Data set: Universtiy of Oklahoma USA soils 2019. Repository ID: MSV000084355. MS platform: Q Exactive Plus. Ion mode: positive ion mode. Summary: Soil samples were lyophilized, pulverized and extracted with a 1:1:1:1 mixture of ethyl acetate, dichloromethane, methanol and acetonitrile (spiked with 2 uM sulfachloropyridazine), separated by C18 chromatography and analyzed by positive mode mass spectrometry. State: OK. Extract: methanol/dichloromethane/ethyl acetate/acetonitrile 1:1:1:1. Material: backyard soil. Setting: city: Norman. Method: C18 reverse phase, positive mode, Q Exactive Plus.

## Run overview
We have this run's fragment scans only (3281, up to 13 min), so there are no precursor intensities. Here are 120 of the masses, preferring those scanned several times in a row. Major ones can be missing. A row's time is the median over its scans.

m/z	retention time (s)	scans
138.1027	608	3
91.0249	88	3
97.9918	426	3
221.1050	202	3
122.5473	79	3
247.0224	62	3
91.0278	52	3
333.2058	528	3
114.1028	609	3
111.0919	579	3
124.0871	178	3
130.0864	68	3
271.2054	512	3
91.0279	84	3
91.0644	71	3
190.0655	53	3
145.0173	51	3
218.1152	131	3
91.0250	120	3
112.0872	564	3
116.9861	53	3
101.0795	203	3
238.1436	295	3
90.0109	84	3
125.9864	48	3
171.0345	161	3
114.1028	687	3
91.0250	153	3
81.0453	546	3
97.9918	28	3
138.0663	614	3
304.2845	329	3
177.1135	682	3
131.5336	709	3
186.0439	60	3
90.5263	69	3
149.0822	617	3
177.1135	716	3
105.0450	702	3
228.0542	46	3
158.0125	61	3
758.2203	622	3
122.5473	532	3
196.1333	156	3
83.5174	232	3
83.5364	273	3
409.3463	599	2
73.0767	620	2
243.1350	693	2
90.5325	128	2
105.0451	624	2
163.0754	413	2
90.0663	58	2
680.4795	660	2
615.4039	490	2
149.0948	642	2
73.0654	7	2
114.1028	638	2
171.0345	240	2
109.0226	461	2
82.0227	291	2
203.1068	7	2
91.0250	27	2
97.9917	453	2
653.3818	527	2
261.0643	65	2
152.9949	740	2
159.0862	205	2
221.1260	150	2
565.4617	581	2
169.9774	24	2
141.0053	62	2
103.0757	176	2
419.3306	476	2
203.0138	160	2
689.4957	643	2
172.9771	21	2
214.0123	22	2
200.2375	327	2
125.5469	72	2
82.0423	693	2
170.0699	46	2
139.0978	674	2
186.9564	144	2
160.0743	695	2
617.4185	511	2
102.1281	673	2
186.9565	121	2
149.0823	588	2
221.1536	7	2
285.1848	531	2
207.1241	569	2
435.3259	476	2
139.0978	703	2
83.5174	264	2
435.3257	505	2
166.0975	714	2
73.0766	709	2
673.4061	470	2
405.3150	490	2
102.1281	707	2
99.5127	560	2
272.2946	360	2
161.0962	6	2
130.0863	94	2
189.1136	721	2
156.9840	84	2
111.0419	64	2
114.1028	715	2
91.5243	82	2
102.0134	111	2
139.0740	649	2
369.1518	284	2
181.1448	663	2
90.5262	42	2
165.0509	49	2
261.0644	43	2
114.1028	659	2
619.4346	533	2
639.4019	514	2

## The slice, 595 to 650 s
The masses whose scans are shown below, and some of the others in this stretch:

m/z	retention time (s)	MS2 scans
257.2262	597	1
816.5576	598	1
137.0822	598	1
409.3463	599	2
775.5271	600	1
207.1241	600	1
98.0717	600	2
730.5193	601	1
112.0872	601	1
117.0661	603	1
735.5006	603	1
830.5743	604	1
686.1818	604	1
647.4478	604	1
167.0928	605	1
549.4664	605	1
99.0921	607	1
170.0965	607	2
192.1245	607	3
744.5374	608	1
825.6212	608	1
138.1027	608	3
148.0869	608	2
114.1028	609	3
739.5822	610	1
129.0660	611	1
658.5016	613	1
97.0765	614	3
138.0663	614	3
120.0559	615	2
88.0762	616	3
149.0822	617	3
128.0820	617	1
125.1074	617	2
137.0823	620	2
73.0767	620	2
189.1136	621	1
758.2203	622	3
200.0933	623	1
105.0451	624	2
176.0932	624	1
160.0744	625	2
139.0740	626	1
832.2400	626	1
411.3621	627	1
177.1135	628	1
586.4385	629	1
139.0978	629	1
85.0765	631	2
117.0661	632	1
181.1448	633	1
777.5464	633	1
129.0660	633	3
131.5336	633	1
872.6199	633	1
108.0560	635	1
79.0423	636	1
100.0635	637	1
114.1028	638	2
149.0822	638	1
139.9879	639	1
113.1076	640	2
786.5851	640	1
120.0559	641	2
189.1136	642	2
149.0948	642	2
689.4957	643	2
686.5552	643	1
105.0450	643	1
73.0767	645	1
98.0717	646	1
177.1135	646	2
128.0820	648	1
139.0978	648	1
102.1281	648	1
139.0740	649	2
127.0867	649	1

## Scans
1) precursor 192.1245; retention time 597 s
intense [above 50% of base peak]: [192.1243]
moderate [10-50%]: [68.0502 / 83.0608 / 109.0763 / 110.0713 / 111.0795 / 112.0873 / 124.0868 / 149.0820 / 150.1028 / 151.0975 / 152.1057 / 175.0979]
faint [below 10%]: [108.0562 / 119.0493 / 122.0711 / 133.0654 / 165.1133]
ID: Ion formula C9H14N5+; adduct and structure open. (p = 0.98).
Peaks:
  68.0502 C4H6N+ (C5H8N4 lost)
  83.0608 C4H7N2+ (C5H7N3 lost)
  108.0562 C5H6N3+ (C4H8N2 lost)
  109.0763 C6H9N2+ (C3H5N3 lost)
  110.0713 C5H8N3+ (C4H6N2 lost)
  112.0873 C5H10N3+ (C4H4N2 lost)
  122.0711 C6H8N3+ (C3H6N2 lost)
  124.0868 C6H10N3+ (C3H4N2 lost)
  149.0820 C7H9N4+ (C2H5N lost)
  150.1028 C8H12N3+ (CH2N2 lost)
  151.0975 C7H11N4+ (C2H3N lost)
  152.1057 C7H12N4+•
  165.1133 C8H13N4+ (HCN lost)
  175.0979 C9H11N4+ (NH3 lost)
  192.1243 C9H14N5+ (precursor)

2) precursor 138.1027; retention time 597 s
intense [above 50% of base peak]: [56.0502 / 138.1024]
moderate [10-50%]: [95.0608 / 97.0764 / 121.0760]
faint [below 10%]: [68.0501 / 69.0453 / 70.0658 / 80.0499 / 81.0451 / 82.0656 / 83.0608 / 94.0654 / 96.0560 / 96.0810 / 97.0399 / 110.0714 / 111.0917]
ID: Ion formula C7H12N3+; adduct and structure open. (p = 1.00).
Peaks:
  56.0502 C3H6N+ (C4H6N2 lost)
  68.0501 C4H6N+ (C3H6N2 lost)
  69.0453 C3H5N2+ (C4H7N lost)
  70.0658 C4H8N+ (C3H4N2 lost)
  80.0499 C5H6N+ (C2H6N2 lost)
  81.0451 C4H5N2+ (C3H7N lost)
  82.0656 C5H8N+ (C2H4N2 lost)
  83.0608 C4H7N2+ (C3H5N lost)
  94.0654 C6H8N+ (CH4N2 lost)
  95.0608 C5H7N2+ (C2H5N lost)
  96.0560 C4H6N3+ (C3H6 lost)
  96.0810 C6H10N+ (CH2N2 lost)
  97.0764 C5H9N2+ (C2H3N lost)
  110.0714 C5H8N3+ (C2H4 lost)
  111.0917 C6H11N2+ (HCN lost)
  121.0760 C7H9N2+ (NH3 lost)
  138.1024 C7H12N3+ (precursor)

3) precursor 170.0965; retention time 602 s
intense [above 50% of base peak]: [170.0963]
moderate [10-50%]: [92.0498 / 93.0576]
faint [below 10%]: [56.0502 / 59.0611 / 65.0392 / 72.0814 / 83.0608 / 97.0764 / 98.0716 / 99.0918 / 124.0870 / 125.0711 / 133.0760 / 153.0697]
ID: Ion formula C12H12N+; adduct and structure open. (p = 1.00). Likely class: Benzene and substituted derivatives.
Peaks:
  56.0502 C3H6N+ (C9H6 lost)
  65.0392 C5H5+ (C7H7N lost)
  92.0498 C6H6N+ (C6H6 lost)
  93.0576 C6H7N+•
  153.0697 C12H9+ (NH3 lost)
  170.0963 C12H12N+ (precursor)

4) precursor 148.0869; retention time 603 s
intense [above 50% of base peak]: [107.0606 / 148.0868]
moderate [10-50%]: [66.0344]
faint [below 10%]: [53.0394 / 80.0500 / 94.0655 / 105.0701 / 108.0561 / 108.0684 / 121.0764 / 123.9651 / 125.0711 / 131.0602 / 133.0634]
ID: Ion formula C8H10N3+; adduct and structure open. (p = 1.00).
Peaks:
  66.0344 C4H4N+ (C4H6N2 lost)
  80.0500 C5H6N+ (C3H4N2 lost)
  107.0606 C6H7N2+ (C2H3N lost)
  121.0764 C7H9N2+ (HCN lost)
  148.0868 C8H10N3+ (precursor)

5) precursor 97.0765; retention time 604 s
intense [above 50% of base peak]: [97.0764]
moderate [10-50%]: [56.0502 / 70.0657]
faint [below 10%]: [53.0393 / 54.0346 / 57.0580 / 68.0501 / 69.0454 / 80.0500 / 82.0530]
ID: Ion formula C5H9N2+; adduct and structure open. (p = 1.00).
Peaks:
  54.0346 C3H4N+ (C2H5N lost)
  56.0502 C3H6N+ (C2H3N lost)
  68.0501 C4H6N+ (CH3N lost)
  70.0657 C4H8N+ (HCN lost)
  80.0500 C5H6N+ (NH3 lost)
  97.0764 C5H9N2+ (precursor)

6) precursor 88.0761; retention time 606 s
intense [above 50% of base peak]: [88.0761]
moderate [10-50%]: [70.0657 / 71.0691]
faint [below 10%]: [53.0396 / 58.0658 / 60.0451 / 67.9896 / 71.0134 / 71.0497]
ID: C4H10NO+; most likely C4H9NO as [M+H]+. No structure assigned. (p = 0.98).
Structure candidates for C4H9NO [M+H]+, most likely first:
  2-(1-Aziridinyl)ethanol, OCCN1CC1 0.09
  pyrrolidin-3-ol, OC1CCNC1 0.04
  none of these 0.87
Peaks:
  58.0658 C3H8N+ (CH2O lost)
  60.0451 C2H6NO+ (C2H4 lost)
  70.0657 C4H8N+ (H2O lost)
  71.0497 C4H7O+ (NH3 lost)
  88.0761 C4H10NO+ (precursor)

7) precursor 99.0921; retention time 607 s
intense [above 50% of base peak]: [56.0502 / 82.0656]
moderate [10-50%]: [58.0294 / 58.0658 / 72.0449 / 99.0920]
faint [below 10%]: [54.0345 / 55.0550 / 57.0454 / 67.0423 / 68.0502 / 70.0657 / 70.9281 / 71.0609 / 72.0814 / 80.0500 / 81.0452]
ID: Ion formula C5H11N2+; adduct and structure open. (p = 0.99).
Peaks:
  56.0502 C3H6N+ (C2H5N lost)
  57.0454 C2H5N2+ (C3H6 lost)
  58.0658 C3H8N+ (C2H3N lost)
  71.0609 C3H7N2+ (C2H4 lost)
  82.0656 C5H8N+ (NH3 lost)
  99.0920 C5H11N2+ (precursor)

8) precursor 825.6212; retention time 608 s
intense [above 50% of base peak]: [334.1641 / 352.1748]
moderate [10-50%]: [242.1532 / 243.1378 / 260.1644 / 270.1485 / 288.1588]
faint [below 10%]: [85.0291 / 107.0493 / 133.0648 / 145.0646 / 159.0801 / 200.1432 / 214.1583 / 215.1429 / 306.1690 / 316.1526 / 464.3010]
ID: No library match. No formula scored well. Fragments with one fitting formula: 107.0493 C7H7O+, 85.0291 C4H5O2+.

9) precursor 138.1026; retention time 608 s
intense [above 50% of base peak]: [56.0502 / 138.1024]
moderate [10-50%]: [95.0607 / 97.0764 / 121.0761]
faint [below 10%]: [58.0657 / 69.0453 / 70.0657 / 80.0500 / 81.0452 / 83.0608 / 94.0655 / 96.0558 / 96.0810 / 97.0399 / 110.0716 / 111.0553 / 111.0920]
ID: Ion formula C7H12N3+; adduct and structure open. (p = 1.00).
Peaks:
  56.0502 C3H6N+ (C4H6N2 lost)
  58.0657 C3H8N+ (C4H4N2 lost)
  69.0453 C3H5N2+ (C4H7N lost)
  70.0657 C4H8N+ (C3H4N2 lost)
  80.0500 C5H6N+ (C2H6N2 lost)
  81.0452 C4H5N2+ (C3H7N lost)
  83.0608 C4H7N2+ (C3H5N lost)
  94.0655 C6H8N+ (CH4N2 lost)
  95.0607 C5H7N2+ (C2H5N lost)
  96.0558 C4H6N3+ (C3H6 lost)
  96.0810 C6H10N+ (CH2N2 lost)
  97.0764 C5H9N2+ (C2H3N lost)
  110.0716 C5H8N3+ (C2H4 lost)
  111.0920 C6H11N2+ (HCN lost)
  121.0761 C7H9N2+ (NH3 lost)
  138.1024 C7H12N3+ (precursor)

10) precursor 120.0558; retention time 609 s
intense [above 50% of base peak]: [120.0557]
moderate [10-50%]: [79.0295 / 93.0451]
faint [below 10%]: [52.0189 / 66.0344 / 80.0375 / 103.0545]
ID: Ion formula C6H6N3+; adduct and structure open. (p = 1.00).
Peaks:
  52.0189 C3H2N+ (C3H4N2 lost)
  66.0344 C4H4N+ (C2H2N2 lost)
  79.0295 C4H3N2+ (C2H3N lost)
  80.0375 C4H4N2+•
  93.0451 C5H5N2+ (HCN lost)
  120.0557 C6H6N3+ (precursor)

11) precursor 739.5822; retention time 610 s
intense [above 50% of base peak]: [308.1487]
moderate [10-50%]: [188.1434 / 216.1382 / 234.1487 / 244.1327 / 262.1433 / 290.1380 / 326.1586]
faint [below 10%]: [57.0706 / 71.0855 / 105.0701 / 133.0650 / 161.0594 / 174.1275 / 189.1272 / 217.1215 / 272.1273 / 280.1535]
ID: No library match. No formula scored well. Fragments with one fitting formula: 174.1275 C12H16N+, 105.0701 C8H9+, 71.0855 C5H11+, 57.0706 C4H9+.

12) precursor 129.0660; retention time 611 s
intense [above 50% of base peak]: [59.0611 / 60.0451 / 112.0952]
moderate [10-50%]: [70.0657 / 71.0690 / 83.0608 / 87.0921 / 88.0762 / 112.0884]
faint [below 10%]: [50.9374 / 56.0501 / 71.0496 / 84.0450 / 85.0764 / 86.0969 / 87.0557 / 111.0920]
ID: Ion formula C5H9N2O2+; adduct and structure open. (p = 0.99).
Peaks:
  56.0501 C3H6N+ (C2H3NO2 lost)
  59.0611 C2H7N2+ (C3H2O2 lost)
  60.0451 C2H6NO+ (C3H3NO lost)
  70.0657 C4H8N+ (CHNO2 lost)
  71.0496 C4H7O+ (CH2N2O lost)
  83.0608 C4H7N2+ (CH2O2 lost)
  84.0450 C4H6NO+ (CH3NO lost)
  85.0764 C4H9N2+ (CO2 lost)
  87.0557 C3H7N2O+ (C2H2O lost)

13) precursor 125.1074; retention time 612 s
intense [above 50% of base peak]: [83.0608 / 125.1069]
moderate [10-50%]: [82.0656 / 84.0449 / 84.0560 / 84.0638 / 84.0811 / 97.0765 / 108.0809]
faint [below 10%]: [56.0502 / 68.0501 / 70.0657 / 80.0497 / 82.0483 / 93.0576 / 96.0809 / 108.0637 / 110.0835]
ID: Ion formula C7H13N2+; adduct and structure open. (p = 0.98).
Peaks:
  56.0502 C3H6N+ (C4H7N lost)
  68.0501 C4H6N+ (C3H7N lost)
  70.0657 C4H8N+ (C3H5N lost)
  80.0497 C5H6N+ (C2H7N lost)
  82.0656 C5H8N+ (C2H5N lost)
  83.0608 C4H7N2+ (C3H6 lost)
  84.0811 C5H10N+ (C2H3N lost)
  97.0765 C5H9N2+ (C2H4 lost)
  108.0809 C7H10N+ (NH3 lost)
  125.1069 C7H13N2+ (precursor)

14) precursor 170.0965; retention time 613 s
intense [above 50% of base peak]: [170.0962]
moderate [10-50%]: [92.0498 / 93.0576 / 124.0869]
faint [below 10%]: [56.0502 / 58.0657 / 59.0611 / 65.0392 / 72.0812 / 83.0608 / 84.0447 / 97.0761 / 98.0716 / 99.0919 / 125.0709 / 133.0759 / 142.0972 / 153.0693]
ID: Ion formula C12H12N+; adduct and structure open. This scan alone may not settle the call. (p = 0.98).
Peaks:
  56.0502 C3H6N+ (C9H6 lost)
  92.0498 C6H6N+ (C6H6 lost)
  93.0576 C6H7N+•
  153.0693 C12H9+ (NH3 lost)
  170.0962 C12H12N+ (precursor)

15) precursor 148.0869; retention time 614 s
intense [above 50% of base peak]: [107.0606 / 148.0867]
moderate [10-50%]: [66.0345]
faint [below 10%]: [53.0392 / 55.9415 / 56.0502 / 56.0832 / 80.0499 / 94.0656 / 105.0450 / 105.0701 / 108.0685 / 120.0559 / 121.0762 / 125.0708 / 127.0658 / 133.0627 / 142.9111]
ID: Ion formula C8H10N3+; adduct and structure open. (p = 1.00).
Peaks:
  66.0345 C4H4N+ (C4H6N2 lost)
  80.0499 C5H6N+ (C3H4N2 lost)
  107.0606 C6H7N2+ (C2H3N lost)
  121.0762 C7H9N2+ (HCN lost)
  148.0867 C8H10N3+ (precursor)

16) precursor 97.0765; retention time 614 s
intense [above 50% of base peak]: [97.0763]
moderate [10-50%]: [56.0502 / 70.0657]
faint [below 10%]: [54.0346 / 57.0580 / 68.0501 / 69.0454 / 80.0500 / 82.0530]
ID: Ion formula C5H9N2+; adduct and structure open. (p = 1.00).
Peaks:
  54.0346 C3H4N+ (C2H5N lost)
  56.0502 C3H6N+ (C2H3N lost)
  68.0501 C4H6N+ (CH3N lost)
  70.0657 C4H8N+ (HCN lost)
  80.0500 C5H6N+ (NH3 lost)
  97.0763 C5H9N2+ (precursor)

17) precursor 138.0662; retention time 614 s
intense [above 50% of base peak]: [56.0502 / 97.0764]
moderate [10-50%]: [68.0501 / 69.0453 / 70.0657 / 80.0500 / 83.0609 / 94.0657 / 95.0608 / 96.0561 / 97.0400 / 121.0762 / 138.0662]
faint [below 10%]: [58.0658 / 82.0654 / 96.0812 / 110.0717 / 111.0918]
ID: Ion formula C6H8N3O+; adduct and structure open. (p = 1.00).
Peaks:
  56.0502 C3H6N+ (C3H2N2O lost)
  68.0501 C4H6N+ (C2H2N2O lost)
  69.0453 C3H5N2+ (C3H3NO lost)
  70.0657 C4H8N+ (C2N2O lost)
  80.0500 C5H6N+ (CH2N2O lost)
  82.0654 C5H8N+ (CN2O lost)
  83.0609 C4H7N2+ (C2HNO lost)
  95.0608 C5H7N2+ (HNCO lost)
  96.0561 C4H6N3+ (C2H2O lost)
  97.0400 C4H5N2O+ (C2H3N lost)
  110.0717 C5H8N3+ (CO lost)
  138.0662 C6H8N3O+ (precursor)

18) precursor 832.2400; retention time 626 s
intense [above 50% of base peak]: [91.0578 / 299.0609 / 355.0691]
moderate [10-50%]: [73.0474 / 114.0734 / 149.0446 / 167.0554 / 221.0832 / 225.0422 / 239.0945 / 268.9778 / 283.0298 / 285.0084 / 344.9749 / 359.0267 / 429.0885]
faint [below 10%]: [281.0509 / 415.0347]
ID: Reads as siloxane background ion. (p = 0.95)

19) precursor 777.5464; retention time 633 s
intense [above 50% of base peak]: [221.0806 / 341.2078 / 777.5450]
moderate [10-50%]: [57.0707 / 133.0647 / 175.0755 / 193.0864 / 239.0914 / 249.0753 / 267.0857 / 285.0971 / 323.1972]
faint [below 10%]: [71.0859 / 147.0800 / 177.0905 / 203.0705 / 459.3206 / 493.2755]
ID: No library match. No formula scored well. Fragments with one fitting formula: 71.0859 C5H11+, 57.0707 C4H9+.

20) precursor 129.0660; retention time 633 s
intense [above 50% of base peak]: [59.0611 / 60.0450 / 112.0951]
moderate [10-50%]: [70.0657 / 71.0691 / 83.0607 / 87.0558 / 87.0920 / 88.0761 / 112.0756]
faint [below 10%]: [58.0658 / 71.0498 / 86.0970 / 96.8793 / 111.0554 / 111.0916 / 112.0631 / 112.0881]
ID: Ion formula C5H9N2O2+; adduct and structure open. (p = 0.99).
Peaks:
  58.0658 C3H8N+ (C2HNO2 lost)
  59.0611 C2H7N2+ (C3H2O2 lost)
  60.0450 C2H6NO+ (C3H3NO lost)
  70.0657 C4H8N+ (CHNO2 lost)
  71.0498 C4H7O+ (CH2N2O lost)
  83.0607 C4H7N2+ (CH2O2 lost)
  87.0558 C3H7N2O+ (C2H2O lost)

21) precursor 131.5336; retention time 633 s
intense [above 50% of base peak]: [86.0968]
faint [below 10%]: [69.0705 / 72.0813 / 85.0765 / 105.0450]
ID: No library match. No formula scored well.

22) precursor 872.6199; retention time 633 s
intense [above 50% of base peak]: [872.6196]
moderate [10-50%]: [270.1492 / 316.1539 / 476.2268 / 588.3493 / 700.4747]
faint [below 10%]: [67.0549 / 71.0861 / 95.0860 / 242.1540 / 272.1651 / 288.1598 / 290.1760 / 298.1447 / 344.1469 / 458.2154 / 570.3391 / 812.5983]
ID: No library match. No formula scored well. Losses from the precursor: C2H4O2 to 812.5983. Fragments with one fitting formula: 95.0860 C7H11+, 71.0861 C5H11+, 67.0549 C5H7+.

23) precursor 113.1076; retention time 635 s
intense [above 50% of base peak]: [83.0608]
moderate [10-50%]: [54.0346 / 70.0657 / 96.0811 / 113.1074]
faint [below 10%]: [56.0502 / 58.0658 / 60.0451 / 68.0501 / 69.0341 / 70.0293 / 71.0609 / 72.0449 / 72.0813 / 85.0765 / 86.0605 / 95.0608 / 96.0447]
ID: C6H13N2+; most likely C6H12N2 as [M+H]+. No structure assigned. (p = 0.96).
Peaks:
  54.0346 C3H4N+ (C3H9N lost)
  70.0657 C4H8N+ (C2H5N lost)
  83.0608 C4H7N2+ (C2H6 lost)
  96.0811 C6H10N+ (NH3 lost)
  113.1074 C6H13N2+ (precursor)

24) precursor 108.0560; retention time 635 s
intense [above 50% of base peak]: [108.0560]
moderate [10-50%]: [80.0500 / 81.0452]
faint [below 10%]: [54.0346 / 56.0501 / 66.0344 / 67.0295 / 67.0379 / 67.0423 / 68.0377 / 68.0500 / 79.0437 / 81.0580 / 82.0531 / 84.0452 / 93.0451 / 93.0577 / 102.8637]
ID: Ion formula C5H6N3+; adduct and structure open. (p = 0.96).
Peaks:
  54.0346 C3H4N+ (C2H2N2 lost)
  66.0344 C4H4N+ (CH2N2 lost)
  67.0295 C3H3N2+ (C2H3N lost)
  68.0500 C4H6N+ (CN2 lost)
  81.0452 C4H5N2+ (HCN lost)
  108.0560 C5H6N3+ (precursor)

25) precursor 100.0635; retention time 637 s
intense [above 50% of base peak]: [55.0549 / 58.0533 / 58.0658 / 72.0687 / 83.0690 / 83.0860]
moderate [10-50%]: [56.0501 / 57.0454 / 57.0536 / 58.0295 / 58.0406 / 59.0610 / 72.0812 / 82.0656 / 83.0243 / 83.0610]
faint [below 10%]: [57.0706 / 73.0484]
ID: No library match. No formula scored well. Losses from the precursor: CO to 72.0687, C2H2O to 58.0533. Fragments with one fitting formula: 83.0610 C4H7N2+, 59.0610 C2H7N2+, 58.0658 C3H8N+, 58.0295 C2H4NO+, 57.0454 C2H5N2+, 56.0501 C3H6N+, 55.0549 C4H7+.

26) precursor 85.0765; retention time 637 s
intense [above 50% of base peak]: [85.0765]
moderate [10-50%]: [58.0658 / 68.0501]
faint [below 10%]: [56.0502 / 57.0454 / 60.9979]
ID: C4H9N2+; most likely C4H8N2 as [M+H]+. No structure assigned. (p = 0.71).
Structure candidates for C4H8N2 [M+H]+, most likely first:
  4-aminobutanenitrile, N#CCCCN 0.11
  2-methylpropane-1,3-diimine, CC(C=N)C=N 0.04
  none of these 0.85
Peaks:
  56.0502 C3H6N+ (CH3N lost)
  57.0454 C2H5N2+ (C2H4 lost)
  58.0658 C3H8N+ (HCN lost)
  68.0501 C4H6N+ (NH3 lost)
  85.0765 C4H9N2+ (precursor)

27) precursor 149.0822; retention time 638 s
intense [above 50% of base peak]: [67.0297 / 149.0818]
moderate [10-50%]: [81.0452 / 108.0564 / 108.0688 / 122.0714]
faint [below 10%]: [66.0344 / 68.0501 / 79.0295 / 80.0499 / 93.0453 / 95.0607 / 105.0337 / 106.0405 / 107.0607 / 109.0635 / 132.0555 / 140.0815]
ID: Ion formula C7H9N4+; adduct and structure open. (p = 1.00).
Peaks:
  67.0297 C3H3N2+ (C4H6N2 lost)
  68.0501 C4H6N+ (C3H3N3 lost)
  81.0452 C4H5N2+ (C3H4N2 lost)
  106.0405 C5H4N3+ (C2H5N lost)
  107.0607 C6H7N2+ (CH2N2 lost)
  108.0564 C5H6N3+ (C2H3N lost)
  108.0688 C6H8N2+•
  122.0714 C6H8N3+ (HCN lost)
  132.0555 C7H6N3+ (NH3 lost)
  149.0818 C7H9N4+ (precursor)

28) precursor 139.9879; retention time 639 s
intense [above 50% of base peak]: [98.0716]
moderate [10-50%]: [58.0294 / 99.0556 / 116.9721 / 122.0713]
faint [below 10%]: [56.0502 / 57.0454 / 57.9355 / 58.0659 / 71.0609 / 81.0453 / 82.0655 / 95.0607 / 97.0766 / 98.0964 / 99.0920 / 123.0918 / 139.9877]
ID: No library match. No formula scored well.

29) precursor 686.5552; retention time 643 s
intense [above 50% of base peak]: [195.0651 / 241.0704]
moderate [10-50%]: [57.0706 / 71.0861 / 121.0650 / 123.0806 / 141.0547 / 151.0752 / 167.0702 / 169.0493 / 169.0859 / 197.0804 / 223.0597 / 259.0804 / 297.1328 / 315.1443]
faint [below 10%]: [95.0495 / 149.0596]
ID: Best ion formula, uncertain: C39H76NO8+. (p = 0.51).
Peaks:
  57.0706 C4H9+
  71.0861 C5H11+
  95.0495 C6H7O+
  121.0650 C8H9O+
  123.0806 C8H11O+
  141.0547 C7H9O3+
  149.0596 C9H9O2+
  151.0752 C9H11O2+
  167.0702 C9H11O3+
  169.0493 C8H9O4+
  169.0859 C9H13O3+
  195.0651 C10H11O4+
  197.0804 C10H13O4+
  223.0597 C11H11O5+
  241.0704 C11H13O6+
  259.0804 C11H15O7+
  297.1328 C15H21O6+
  315.1443 C15H23O7+

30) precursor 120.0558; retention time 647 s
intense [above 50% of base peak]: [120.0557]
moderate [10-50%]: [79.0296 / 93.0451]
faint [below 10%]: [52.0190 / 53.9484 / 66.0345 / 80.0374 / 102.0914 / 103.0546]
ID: Ion formula C6H6N3+; adduct and structure open. (p = 1.00).
Peaks:
  52.0190 C3H2N+ (C3H4N2 lost)
  66.0345 C4H4N+ (C2H2N2 lost)
  79.0296 C4H3N2+ (C2H3N lost)
  80.0374 C4H4N2+•
  93.0451 C5H5N2+ (HCN lost)
  120.0557 C6H6N3+ (precursor)

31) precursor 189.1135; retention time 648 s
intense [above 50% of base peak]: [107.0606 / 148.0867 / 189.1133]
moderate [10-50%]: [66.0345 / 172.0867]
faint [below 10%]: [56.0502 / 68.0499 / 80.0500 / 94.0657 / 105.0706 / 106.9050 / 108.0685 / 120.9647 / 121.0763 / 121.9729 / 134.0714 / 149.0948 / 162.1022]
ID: Ion formula C10H13N4+; adduct and structure open. (p = 1.00).
Peaks:
  66.0345 C4H4N+ (C6H9N3 lost)
  107.0606 C6H7N2+ (C4H6N2 lost)
  148.0867 C8H10N3+ (C2H3N lost)
  162.1022 C9H12N3+ (HCN lost)
  172.0867 C10H10N3+ (NH3 lost)
  189.1133 C10H13N4+ (precursor)

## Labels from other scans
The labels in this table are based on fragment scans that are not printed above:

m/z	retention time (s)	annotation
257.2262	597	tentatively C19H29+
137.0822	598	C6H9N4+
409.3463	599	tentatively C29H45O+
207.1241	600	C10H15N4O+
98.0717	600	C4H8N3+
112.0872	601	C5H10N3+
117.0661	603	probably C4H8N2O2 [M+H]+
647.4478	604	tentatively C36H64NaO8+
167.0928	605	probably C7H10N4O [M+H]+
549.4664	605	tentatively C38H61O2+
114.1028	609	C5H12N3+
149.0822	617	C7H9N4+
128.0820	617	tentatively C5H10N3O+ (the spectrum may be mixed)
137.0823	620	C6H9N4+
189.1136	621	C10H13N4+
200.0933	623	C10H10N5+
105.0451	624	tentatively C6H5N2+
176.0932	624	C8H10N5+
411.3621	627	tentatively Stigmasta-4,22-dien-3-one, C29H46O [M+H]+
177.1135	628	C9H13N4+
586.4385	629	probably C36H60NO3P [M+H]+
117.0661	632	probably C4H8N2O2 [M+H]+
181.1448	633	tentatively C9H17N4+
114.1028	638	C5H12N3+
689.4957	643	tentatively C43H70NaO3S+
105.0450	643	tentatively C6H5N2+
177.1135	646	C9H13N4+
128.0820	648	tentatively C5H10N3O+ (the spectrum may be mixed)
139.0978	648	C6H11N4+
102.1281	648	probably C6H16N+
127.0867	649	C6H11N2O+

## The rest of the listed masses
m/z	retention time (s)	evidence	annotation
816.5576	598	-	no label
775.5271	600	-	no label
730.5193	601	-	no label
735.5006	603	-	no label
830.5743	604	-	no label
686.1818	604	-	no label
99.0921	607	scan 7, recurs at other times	C5H11N2+ (perhaps background, or a peak's tail)
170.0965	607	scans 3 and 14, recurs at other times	C12H12N+ (perhaps background, or a peak's tail)
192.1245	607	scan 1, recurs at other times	C9H14N5+ (perhaps background, or a peak's tail)
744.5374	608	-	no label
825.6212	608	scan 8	no label
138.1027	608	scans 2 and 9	C7H12N3+
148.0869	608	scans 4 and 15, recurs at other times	C8H10N3+ (perhaps background, or a peak's tail)
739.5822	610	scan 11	no label
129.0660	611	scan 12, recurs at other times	C5H9N2O2+ (perhaps background, or a peak's tail)
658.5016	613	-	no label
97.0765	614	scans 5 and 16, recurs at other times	C5H9N2+ (perhaps background, or a peak's tail)
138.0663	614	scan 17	C6H8N3O+
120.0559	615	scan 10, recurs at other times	C6H6N3+ (perhaps background, or a peak's tail)
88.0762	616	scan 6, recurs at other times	probably C4H9NO [M+H]+ (perhaps background, or a peak's tail)
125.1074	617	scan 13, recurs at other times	C7H13N2+ (perhaps background, or a peak's tail)
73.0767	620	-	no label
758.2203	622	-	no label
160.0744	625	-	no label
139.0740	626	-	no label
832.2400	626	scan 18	probably a siloxane background ion
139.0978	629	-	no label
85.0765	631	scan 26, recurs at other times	probably C4H8N2 [M+H]+ (perhaps background, or a peak's tail)
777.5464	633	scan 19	no label
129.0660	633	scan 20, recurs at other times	C5H9N2O2+ (perhaps background, or a peak's tail)
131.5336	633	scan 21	no label
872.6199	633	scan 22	no label
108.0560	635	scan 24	C5H6N3+
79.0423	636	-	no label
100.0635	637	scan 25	no label
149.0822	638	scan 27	C7H9N4+
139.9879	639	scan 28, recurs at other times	no label (perhaps background, or a peak's tail)
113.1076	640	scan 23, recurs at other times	probably C6H12N2 [M+H]+ (perhaps background, or a peak's tail)
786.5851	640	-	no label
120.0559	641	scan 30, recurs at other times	C6H6N3+ (perhaps background, or a peak's tail)
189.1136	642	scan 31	C10H13N4+
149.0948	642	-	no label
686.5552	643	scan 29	tentatively C39H76NO8+
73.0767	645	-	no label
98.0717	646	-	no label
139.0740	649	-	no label